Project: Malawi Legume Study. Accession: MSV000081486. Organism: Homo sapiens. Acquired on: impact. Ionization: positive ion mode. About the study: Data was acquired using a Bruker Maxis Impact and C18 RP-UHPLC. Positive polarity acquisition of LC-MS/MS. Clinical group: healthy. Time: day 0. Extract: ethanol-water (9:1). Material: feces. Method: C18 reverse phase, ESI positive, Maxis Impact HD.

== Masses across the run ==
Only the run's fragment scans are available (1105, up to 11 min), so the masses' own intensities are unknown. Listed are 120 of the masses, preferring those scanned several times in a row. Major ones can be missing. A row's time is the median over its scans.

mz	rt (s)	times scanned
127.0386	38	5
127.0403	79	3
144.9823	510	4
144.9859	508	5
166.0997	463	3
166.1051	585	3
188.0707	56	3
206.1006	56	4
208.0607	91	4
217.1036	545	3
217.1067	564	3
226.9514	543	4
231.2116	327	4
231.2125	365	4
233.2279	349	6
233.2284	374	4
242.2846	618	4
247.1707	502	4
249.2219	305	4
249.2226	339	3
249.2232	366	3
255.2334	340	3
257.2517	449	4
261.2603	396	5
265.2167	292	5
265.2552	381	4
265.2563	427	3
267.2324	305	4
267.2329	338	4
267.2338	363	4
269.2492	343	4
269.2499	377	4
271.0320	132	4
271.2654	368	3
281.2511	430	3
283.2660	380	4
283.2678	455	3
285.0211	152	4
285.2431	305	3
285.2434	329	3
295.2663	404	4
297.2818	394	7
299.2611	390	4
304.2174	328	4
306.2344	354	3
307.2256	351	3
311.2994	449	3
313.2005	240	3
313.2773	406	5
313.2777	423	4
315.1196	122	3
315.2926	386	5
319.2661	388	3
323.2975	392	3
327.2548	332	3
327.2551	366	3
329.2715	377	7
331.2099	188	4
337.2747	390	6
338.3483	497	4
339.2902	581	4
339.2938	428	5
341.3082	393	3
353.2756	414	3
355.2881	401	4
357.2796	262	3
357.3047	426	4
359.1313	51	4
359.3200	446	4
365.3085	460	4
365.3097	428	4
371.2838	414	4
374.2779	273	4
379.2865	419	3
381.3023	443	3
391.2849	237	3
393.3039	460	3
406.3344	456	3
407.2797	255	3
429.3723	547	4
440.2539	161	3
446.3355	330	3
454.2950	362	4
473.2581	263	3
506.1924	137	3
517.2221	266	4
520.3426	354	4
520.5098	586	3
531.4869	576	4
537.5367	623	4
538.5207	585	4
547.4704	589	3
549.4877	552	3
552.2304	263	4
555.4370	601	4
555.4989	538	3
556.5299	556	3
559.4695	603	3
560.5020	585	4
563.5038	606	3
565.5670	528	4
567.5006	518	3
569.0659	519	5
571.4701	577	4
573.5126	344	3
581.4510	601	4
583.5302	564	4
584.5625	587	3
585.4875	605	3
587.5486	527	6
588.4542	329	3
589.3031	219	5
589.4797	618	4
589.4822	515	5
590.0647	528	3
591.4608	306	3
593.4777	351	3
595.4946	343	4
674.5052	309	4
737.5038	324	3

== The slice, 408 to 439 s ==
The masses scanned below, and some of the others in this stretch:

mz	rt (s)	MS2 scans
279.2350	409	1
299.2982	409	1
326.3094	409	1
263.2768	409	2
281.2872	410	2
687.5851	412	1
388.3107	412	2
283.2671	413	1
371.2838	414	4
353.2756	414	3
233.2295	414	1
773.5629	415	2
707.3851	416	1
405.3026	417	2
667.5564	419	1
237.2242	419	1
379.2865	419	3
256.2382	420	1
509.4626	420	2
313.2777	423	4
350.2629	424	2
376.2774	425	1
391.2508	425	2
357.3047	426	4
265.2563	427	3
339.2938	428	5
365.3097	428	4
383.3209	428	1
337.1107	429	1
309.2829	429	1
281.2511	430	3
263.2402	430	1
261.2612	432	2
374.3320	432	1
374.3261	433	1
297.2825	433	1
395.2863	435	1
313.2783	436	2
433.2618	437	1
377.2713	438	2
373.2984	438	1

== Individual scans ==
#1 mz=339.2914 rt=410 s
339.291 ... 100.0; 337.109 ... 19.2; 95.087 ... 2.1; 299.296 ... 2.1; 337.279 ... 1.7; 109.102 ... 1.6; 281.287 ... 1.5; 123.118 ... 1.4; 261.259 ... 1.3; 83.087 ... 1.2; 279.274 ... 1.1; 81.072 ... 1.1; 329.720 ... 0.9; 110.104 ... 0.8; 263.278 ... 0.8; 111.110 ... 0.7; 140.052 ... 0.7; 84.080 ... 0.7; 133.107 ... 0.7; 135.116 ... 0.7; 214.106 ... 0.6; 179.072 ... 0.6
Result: Composition C21H39O3+; not identified further. This scan alone may not settle the call.

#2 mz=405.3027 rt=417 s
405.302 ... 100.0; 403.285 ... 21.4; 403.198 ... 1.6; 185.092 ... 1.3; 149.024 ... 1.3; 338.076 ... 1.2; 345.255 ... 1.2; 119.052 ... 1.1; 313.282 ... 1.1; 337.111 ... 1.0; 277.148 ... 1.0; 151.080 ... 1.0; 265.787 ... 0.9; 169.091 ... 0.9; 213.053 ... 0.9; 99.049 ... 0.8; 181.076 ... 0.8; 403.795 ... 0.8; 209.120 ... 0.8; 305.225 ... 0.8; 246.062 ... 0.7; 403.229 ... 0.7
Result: Ion formula probably C25H41O4+. This scan alone may not settle the call.

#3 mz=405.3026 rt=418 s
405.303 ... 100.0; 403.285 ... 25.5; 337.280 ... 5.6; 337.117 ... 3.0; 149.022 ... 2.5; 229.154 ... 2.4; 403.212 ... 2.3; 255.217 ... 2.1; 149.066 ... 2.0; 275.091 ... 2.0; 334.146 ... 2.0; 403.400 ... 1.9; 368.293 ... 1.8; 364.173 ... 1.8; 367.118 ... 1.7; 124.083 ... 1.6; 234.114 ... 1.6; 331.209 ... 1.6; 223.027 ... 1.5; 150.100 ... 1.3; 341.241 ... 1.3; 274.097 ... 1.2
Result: Ion formula probably C25H41O4+. This scan alone may not settle the call.

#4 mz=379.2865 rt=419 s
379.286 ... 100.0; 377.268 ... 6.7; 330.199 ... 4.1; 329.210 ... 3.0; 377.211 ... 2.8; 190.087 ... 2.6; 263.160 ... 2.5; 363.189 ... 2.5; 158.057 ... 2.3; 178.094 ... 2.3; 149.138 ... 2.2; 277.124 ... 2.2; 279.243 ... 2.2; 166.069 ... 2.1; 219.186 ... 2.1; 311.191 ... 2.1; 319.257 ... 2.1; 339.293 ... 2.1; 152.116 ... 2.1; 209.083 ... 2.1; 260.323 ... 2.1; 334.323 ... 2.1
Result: Ion formula probably C23H39O4+. This scan alone may not settle the call.

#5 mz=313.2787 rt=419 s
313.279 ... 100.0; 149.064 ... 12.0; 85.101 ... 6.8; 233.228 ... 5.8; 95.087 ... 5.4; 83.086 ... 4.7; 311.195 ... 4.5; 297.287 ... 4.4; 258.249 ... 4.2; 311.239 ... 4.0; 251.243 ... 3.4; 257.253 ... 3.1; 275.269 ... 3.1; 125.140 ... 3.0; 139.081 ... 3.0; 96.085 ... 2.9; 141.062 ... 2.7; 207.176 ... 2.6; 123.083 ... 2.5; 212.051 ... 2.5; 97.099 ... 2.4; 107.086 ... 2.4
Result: Ion formula probably C19H37O3+. This scan alone may not settle the call.

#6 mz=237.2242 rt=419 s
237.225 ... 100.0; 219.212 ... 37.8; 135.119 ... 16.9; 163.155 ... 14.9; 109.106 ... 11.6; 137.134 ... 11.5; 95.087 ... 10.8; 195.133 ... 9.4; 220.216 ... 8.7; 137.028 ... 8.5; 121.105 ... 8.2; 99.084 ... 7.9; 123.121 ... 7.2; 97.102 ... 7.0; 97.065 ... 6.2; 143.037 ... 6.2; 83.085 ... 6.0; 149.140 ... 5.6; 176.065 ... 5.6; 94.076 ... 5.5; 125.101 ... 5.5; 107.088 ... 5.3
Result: Ion formula probably C16H29O+.

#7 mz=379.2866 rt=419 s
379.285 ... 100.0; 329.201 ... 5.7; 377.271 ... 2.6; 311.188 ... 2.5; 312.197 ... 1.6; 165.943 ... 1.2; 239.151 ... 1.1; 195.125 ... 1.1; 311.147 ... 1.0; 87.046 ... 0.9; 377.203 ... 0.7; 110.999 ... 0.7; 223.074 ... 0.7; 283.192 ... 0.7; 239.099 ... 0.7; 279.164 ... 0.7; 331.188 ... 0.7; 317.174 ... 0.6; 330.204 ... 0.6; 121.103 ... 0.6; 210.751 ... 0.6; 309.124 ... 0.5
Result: Ion formula probably C23H39O4+. This scan alone may not settle the call.

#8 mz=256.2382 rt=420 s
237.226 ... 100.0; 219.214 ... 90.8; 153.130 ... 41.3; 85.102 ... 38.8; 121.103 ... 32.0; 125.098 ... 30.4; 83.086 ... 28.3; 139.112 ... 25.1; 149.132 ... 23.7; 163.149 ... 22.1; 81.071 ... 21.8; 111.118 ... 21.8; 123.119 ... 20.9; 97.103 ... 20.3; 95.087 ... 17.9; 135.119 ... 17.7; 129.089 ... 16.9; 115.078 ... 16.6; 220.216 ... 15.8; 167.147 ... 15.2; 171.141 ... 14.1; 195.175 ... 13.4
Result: Composition C16H31O2+; not identified further. What was isolated is the M+1 isotope of that ion.

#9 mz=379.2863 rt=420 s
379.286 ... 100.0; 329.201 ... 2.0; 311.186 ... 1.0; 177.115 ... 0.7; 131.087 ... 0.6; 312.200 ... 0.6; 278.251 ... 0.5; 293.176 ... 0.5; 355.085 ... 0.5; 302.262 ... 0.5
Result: Ion formula probably C23H39O4+. This scan alone may not settle the call.

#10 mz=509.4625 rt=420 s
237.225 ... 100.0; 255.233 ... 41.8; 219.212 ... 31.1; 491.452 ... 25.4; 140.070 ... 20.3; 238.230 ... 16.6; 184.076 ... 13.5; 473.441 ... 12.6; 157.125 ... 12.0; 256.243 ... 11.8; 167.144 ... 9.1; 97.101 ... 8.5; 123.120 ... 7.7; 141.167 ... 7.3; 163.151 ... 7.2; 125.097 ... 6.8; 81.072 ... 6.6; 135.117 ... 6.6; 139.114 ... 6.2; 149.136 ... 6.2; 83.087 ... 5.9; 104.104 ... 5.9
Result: Composition C32H61O4+; not identified further.
Assigned peaks:
m/z 491.452 C32H59O3+ loss of H2O
m/z 473.441 C32H57O2+ loss of 2 H2O
m/z 255.233 C16H31O2+
m/z 237.225 C16H29O+
m/z 219.212 C16H27+
m/z 167.144 C11H19O+
m/z 157.125 C9H17O2+
m/z 139.114 C9H15O+
m/z 135.117 C10H15+
m/z 125.097 C8H13O+
m/z 97.101 C7H13+
m/z 83.087 C6H11+
m/z 81.072 C6H9+

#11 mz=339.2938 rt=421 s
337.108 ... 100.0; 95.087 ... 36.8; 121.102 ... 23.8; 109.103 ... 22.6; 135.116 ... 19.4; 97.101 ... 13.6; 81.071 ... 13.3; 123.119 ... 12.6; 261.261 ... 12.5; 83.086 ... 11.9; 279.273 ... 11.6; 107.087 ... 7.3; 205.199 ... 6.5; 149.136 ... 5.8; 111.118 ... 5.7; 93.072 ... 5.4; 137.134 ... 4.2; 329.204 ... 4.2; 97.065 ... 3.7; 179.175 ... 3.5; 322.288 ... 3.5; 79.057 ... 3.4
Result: Ion formula probably C21H39O3+.
Assigned peaks:
m/z 279.273 C19H35O+ loss of C2H4O2
m/z 261.261 C19H33+ loss of C2H6O3
m/z 137.134 C10H17+
m/z 123.119 C9H15+
m/z 121.102 C9H13+
m/z 111.118 C8H15+
m/z 109.103 C8H13+
m/z 107.087 C8H11+
m/z 97.101 C7H13+
m/z 95.087 C7H11+
m/z 93.072 C7H9+
m/z 83.086 C6H11+
m/z 81.071 C6H9+

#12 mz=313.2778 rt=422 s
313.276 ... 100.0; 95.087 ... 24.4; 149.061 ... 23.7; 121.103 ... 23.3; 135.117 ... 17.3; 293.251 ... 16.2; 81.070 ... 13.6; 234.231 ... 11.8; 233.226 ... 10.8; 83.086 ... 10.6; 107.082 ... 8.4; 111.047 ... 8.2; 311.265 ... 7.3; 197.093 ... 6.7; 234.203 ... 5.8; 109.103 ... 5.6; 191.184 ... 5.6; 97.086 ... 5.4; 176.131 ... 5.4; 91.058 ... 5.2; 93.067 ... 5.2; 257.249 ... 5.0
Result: Ion formula probably C19H37O3+. This scan alone may not settle the call.

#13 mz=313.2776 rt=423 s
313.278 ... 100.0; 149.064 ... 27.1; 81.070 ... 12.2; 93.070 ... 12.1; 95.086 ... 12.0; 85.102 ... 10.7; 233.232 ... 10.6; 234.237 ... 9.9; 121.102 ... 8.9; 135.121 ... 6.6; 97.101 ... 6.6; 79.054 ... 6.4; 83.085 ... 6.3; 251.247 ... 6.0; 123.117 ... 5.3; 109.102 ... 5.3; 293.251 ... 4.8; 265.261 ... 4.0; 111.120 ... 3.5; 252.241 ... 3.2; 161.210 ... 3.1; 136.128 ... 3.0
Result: Ion formula probably C19H37O3+. This scan alone may not settle the call.
Assigned peaks:
m/z 313.278 precursor
m/z 123.117 C9H15+
m/z 121.102 C9H13+
m/z 109.102 C8H13+
m/z 97.101 C7H13+
m/z 95.086 C7H11+
m/z 93.070 C7H9+
m/z 85.102 C6H13+
m/z 83.085 C6H11+
m/z 81.070 C6H9+
m/z 79.054 C6H7+

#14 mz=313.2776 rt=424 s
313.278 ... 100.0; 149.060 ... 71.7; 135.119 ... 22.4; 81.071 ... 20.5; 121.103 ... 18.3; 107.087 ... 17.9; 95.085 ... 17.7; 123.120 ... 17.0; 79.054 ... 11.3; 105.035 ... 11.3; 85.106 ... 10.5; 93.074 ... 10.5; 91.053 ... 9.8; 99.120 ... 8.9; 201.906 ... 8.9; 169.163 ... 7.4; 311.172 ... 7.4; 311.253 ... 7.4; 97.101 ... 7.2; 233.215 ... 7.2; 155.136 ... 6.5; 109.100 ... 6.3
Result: Ion formula probably C19H37O3+. This scan alone may not settle the call.

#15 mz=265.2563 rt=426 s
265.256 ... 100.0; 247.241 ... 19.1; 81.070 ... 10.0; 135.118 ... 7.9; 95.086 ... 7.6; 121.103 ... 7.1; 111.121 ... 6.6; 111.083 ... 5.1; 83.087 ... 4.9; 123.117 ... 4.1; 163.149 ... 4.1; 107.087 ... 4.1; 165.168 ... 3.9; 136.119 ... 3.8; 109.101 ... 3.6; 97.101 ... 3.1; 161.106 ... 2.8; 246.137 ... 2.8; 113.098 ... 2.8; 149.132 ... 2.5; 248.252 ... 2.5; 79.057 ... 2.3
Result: Ion formula probably C18H33O+. This scan alone may not settle the call.
Assigned peaks:
m/z 265.256 precursor
m/z 247.241 C18H31+ loss of H2O
m/z 163.149 C12H19+
m/z 149.132 C11H17+
m/z 135.118 C10H15+
m/z 123.117 C9H15+
m/z 121.103 C9H13+
m/z 113.098 C7H13O+
m/z 109.101 C8H13+
m/z 107.087 C8H11+
m/z 97.101 C7H13+
m/z 95.086 C7H11+
m/z 83.087 C6H11+
m/z 81.070 C6H9+

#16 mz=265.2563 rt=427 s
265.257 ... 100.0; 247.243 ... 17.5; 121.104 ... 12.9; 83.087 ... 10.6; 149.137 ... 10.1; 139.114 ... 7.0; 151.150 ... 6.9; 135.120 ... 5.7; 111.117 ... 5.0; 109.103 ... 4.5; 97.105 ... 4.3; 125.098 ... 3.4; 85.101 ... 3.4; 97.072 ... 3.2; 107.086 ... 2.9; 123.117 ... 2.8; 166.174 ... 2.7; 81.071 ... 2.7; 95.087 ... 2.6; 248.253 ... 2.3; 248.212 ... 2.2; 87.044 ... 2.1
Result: Ion formula probably C18H33O+.
Assigned peaks:
m/z 265.257 precursor
m/z 247.243 C18H31+ loss of H2O
m/z 151.150 C11H19+
m/z 139.114 C9H15O+
m/z 125.098 C8H13O+
m/z 123.117 C9H15+
m/z 121.104 C9H13+
m/z 111.117 C8H15+
m/z 109.103 C8H13+
m/z 107.086 C8H11+
m/z 95.087 C7H11+
m/z 85.101 C6H13+
m/z 83.087 C6H11+
m/z 81.071 C6H9+

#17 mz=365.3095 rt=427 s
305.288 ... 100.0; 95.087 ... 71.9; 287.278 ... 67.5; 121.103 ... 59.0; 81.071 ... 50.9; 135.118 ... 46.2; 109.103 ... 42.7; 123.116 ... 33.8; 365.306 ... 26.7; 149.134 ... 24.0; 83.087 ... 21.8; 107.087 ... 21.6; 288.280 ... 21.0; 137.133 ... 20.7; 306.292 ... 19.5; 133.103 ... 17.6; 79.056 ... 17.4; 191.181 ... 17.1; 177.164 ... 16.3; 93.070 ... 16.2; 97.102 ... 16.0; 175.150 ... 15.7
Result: Composition C23H41O3+; not identified further.
Assigned peaks:
m/z 365.306 precursor
m/z 305.288 C21H37O+ loss of C2H4O2
m/z 287.278 C21H35+ loss of C2H6O3
m/z 191.181 C14H23+
m/z 177.164 C13H21+
m/z 175.150 C13H19+
m/z 149.134 C11H17+
m/z 137.133 C10H17+
m/z 135.118 C10H15+
m/z 133.103 C10H13+
m/z 123.116 C9H15+
m/z 121.103 C9H13+
m/z 109.103 C8H13+
m/z 107.087 C8H11+
m/z 97.102 C7H13+
m/z 95.087 C7H11+
m/z 93.070 C7H9+
m/z 83.087 C6H11+
m/z 81.071 C6H9+
m/z 79.056 C6H7+

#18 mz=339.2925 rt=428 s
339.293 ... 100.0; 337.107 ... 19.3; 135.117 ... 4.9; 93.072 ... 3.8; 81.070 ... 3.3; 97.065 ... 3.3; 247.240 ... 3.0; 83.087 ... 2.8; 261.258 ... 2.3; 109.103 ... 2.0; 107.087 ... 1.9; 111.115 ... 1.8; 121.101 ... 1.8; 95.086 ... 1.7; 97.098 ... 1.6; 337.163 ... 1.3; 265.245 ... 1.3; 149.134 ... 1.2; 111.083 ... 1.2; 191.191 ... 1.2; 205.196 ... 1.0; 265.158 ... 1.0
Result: Ion formula probably C21H39O3+.
Assigned peaks:
m/z 339.293 precursor
m/z 261.258 C19H33+ loss of C2H6O3
m/z 205.196 C15H25+
m/z 149.134 C11H17+
m/z 135.117 C10H15+
m/z 121.101 C9H13+
m/z 109.103 C8H13+
m/z 107.087 C8H11+
m/z 97.065 C6H9O+
m/z 95.086 C7H11+
m/z 93.072 C7H9+
m/z 83.087 C6H11+
m/z 81.070 C6H9+

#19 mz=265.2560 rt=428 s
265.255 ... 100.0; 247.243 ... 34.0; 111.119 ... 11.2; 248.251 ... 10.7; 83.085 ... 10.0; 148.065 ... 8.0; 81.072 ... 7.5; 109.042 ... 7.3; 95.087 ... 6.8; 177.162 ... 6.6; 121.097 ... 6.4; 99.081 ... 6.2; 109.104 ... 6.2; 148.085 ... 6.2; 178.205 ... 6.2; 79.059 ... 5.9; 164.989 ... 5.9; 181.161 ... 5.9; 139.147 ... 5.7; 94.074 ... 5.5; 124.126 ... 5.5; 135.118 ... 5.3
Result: Composition C18H33O+; not identified further. This scan alone may not settle the call.
Assigned peaks:
m/z 265.255 precursor
m/z 247.243 C18H31+ loss of H2O
m/z 181.161 C12H21O+ loss of C6H12
m/z 139.147 C10H19+
m/z 135.118 C10H15+
m/z 111.119 C8H15+
m/z 99.081 C6H11O+
m/z 95.087 C7H11+
m/z 83.085 C6H11+
m/z 81.072 C6H9+

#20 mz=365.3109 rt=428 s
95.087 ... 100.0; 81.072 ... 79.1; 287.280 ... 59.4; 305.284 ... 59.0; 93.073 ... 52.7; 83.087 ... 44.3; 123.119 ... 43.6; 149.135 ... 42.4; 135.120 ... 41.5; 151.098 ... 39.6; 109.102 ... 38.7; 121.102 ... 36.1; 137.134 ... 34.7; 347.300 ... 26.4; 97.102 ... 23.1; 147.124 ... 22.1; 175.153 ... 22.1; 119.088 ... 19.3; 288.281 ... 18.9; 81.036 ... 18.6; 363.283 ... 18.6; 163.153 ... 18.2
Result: Composition C23H41O3+; not identified further. This scan alone may not settle the call.
Assigned peaks:
m/z 347.300 C23H39O2+ loss of H2O
m/z 305.284 C21H37O+ loss of C2H4O2
m/z 149.135 C11H17+
m/z 137.134 C10H17+
m/z 123.119 C9H15+
m/z 121.102 C9H13+
m/z 119.088 C9H11+
m/z 109.102 C8H13+
m/z 97.102 C7H13+
m/z 95.087 C7H11+
m/z 83.087 C6H11+
m/z 81.072 C6H9+
m/z 81.036 C5H5O+

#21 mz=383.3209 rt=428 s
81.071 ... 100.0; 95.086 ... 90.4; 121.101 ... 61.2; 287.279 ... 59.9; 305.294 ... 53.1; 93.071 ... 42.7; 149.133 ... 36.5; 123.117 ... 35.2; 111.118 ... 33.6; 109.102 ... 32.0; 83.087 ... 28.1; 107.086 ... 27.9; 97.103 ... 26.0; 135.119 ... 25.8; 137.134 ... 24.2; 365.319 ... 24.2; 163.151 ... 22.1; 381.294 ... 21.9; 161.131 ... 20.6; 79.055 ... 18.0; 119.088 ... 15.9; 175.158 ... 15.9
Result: Ion formula probably C23H43O4+. This scan alone may not settle the call.
Assigned peaks:
m/z 287.279 C21H35+
m/z 149.133 C11H17+
m/z 137.134 C10H17+
m/z 135.119 C10H15+
m/z 123.117 C9H15+
m/z 121.101 C9H13+
m/z 111.118 C8H15+
m/z 109.102 C8H13+
m/z 107.086 C8H11+
m/z 97.103 C7H13+
m/z 95.086 C7H11+
m/z 93.071 C7H9+
m/z 83.087 C6H11+
m/z 81.071 C6H9+
m/z 79.055 C6H7+

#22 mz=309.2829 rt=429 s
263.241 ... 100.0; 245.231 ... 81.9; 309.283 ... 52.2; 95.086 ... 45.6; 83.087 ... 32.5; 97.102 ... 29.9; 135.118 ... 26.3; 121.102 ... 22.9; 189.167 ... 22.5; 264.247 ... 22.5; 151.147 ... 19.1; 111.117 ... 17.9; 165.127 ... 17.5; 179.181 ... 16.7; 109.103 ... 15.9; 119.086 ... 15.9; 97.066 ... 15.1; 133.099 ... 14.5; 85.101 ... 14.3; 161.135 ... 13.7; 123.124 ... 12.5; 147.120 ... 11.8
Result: Ion C20H37O2+, likely [M+H]+ of C20H36O2; structure open. This scan alone may not settle the call.
Assigned peaks:
m/z 309.283 precursor
m/z 263.241 C18H31O+ loss of C2H6O
m/z 245.231 C18H29+
m/z 179.181 C13H23+
m/z 165.127 C11H17O+
m/z 161.135 C12H17+
m/z 151.147 C11H19+
m/z 135.118 C10H15+
m/z 121.102 C9H13+
m/z 119.086 C9H11+
m/z 111.117 C8H15+
m/z 109.103 C8H13+
m/z 97.102 C7H13+
m/z 97.066 C6H9O+
m/z 95.086 C7H11+
m/z 85.101 C6H13+
m/z 83.087 C6H11+

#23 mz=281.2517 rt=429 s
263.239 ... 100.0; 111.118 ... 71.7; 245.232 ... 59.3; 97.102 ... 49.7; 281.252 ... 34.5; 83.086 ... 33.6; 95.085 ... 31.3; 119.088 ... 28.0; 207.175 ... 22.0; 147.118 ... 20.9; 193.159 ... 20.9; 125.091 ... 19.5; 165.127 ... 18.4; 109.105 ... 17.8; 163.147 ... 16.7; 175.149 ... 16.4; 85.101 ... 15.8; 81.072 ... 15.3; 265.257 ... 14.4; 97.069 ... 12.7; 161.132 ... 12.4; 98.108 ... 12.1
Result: Ion formula probably C18H33O2+. This scan alone may not settle the call.
Assigned peaks:
m/z 281.252 precursor
m/z 263.239 C18H31O+ loss of H2O
m/z 207.175 C14H23O+ loss of C4H10O
m/z 193.159 C13H21O+ loss of C5H12O
m/z 165.127 C11H17O+
m/z 147.118 C11H15+
m/z 119.088 C9H11+
m/z 111.118 C8H15+
m/z 97.102 C7H13+
m/z 95.085 C7H11+
m/z 85.101 C6H13+
m/z 83.086 C6H11+
m/z 81.072 C6H9+

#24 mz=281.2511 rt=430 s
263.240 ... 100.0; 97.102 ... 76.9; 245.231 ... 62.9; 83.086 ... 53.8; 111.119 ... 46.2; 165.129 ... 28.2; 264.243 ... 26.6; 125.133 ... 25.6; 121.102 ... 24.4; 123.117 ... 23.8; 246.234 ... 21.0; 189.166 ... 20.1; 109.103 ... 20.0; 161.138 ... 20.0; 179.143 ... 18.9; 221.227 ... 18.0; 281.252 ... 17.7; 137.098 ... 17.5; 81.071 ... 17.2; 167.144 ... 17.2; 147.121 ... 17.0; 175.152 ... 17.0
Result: Ion formula probably C18H33O2+. This scan alone may not settle the call.
Assigned peaks:
m/z 281.252 precursor
m/z 263.240 C18H31O+ loss of H2O
m/z 221.227 C16H29+ loss of C2H4O2
m/z 179.143 C12H19O+
m/z 167.144 C11H19O+
m/z 165.129 C11H17O+
m/z 137.098 C9H13O+
m/z 125.133 C9H17+
m/z 123.117 C9H15+
m/z 121.102 C9H13+
m/z 111.119 C8H15+
m/z 109.103 C8H13+
m/z 97.102 C7H13+
m/z 83.086 C6H11+
m/z 81.071 C6H9+

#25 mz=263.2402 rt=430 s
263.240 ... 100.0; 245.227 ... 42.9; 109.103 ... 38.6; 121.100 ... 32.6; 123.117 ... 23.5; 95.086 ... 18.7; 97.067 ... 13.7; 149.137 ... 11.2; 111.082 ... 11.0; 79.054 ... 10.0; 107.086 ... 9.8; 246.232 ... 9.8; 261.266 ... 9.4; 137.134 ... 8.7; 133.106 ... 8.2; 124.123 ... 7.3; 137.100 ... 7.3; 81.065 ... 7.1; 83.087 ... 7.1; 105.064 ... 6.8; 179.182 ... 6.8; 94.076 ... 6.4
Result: Ion formula probably C18H31O+.
Assigned peaks:
m/z 263.240 precursor
m/z 245.227 C18H29+ loss of H2O
m/z 179.182 C13H23+ loss of C5H8O
m/z 137.134 C10H17+
m/z 123.117 C9H15+
m/z 111.082 C7H11O+
m/z 109.103 C8H13+
m/z 107.086 C8H11+
m/z 97.067 C6H9O+
m/z 95.086 C7H11+
m/z 83.087 C6H11+
m/z 79.054 C6H7+

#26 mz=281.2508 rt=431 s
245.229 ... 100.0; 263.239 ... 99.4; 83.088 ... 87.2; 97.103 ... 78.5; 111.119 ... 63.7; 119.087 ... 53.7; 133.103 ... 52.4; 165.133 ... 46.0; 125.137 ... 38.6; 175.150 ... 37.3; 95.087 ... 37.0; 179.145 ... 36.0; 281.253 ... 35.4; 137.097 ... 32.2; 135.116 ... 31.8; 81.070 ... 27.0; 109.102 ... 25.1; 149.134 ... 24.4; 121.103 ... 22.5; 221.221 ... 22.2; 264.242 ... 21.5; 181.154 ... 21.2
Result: Tentatively the lipid FA 18:2 (C18H32O2, [M+H]+).
Assigned peaks:
m/z 263.239 C18H31O+ loss of H2O
m/z 245.229 C18H29+ loss of 2 H2O
m/z 179.145 C12H19O+
m/z 149.134 C11H17+
m/z 137.097 C9H13O+
m/z 135.116 C10H15+
m/z 133.103 C10H13+
m/z 121.103 C9H13+
m/z 119.087 C9H11+
m/z 111.119 C8H15+
m/z 109.102 C8H13+
m/z 97.103 C7H13+
m/z 95.087 C7H11+
m/z 83.088 C6H11+
m/z 81.070 C6H9+

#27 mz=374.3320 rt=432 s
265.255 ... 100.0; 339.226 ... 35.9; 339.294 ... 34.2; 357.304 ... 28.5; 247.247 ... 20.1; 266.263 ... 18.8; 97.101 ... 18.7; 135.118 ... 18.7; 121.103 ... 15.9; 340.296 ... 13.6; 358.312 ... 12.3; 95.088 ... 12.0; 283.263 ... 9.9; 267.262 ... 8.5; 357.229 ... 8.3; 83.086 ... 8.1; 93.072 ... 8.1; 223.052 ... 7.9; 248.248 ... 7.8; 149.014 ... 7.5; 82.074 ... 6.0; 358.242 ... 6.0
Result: Probably MG 18:1, C21H40O4, as [M+NH4]+.
Assigned peaks:
m/z 357.304 C21H41O4+ loss of NH3
m/z 339.294 C21H39O3+ loss of H2O + NH3
m/z 283.263 C18H35O2+ loss of C3H9NO2
m/z 265.255 C18H33O+
m/z 135.118 C10H15+
m/z 121.103 C9H13+
m/z 97.101 C7H13+
m/z 95.088 C7H11+
m/z 93.072 C7H9+
m/z 83.086 C6H11+

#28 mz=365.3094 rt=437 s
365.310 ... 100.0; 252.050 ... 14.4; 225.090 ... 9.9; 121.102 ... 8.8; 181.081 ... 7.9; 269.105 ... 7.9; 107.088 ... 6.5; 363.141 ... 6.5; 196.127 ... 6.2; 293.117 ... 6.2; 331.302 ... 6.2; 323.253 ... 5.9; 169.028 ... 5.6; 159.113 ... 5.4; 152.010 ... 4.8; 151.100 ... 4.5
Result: Ion formula probably C23H41O3+. This scan alone may not settle the call.

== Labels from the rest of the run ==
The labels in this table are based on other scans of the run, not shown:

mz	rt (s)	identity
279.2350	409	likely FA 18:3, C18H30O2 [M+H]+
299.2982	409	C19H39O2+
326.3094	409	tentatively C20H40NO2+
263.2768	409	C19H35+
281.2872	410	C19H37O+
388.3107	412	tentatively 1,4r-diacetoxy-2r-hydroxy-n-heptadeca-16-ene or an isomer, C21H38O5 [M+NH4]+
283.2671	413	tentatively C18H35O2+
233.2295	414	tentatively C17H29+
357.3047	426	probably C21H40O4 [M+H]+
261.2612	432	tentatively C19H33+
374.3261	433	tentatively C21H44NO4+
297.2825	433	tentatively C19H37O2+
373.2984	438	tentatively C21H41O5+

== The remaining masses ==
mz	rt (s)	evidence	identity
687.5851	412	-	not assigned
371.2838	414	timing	probably [M+H]+ of the molecule that gives 388.3107 (tentatively 1,4r-diacetoxy-2r-hydroxy-n-heptadeca-16-ene or an isomer)
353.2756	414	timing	probably [M+H-H2O]+ of the molecule that gives 388.3107 (tentatively 1,4r-diacetoxy-2r-hydroxy-n-heptadeca-16-ene or an isomer)
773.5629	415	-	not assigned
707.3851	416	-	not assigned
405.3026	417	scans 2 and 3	tentatively C25H41O4+
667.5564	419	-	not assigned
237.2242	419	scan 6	tentatively C16H29O+
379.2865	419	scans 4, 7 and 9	tentatively C23H39O4+
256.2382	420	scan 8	perhaps an isotope peak of C16H31O2+
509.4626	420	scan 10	C32H61O4+
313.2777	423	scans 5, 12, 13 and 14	tentatively C19H37O3+
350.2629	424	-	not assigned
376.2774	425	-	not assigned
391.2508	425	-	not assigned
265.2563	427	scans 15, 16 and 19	tentatively C18H33O+
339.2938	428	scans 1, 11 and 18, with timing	probably [M+H-H2O]+ of the molecule that gives 374.3320 (likely MG 18:1)
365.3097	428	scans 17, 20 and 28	C23H41O3+
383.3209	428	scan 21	tentatively C23H43O4+
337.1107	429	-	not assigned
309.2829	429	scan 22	probably C20H36O2 [M+H]+
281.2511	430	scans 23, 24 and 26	tentatively FA 18:2, C18H32O2 [M+H]+
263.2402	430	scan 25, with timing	probably [M+H-H2O]+ of the molecule that gives 281.2511 (tentatively FA 18:2)
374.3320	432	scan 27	likely MG 18:1, C21H40O4 [M+NH4]+
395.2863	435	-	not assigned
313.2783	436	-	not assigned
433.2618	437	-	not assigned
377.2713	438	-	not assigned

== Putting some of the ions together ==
- At 412 s, 3 masses probably come from one molecule, tentatively 1,4r-diacetoxy-2r-hydroxy-n-heptadeca-16-ene or an isomer (C21H38O5): 388.3107 [M+NH4]+, 371.2838 [M+H]+ and 353.2756 [M+H-H2O]+.
- At 430 s, 2 masses probably come from one molecule, tentatively FA 18:2 (C18H32O2): 281.2511 [M+H]+ and 263.2402 [M+H-H2O]+.
- At 432 s, 2 masses probably come from one molecule, likely MG 18:1 (C21H40O4): 374.3320 [M+NH4]+ and 339.2938 [M+H-H2O]+.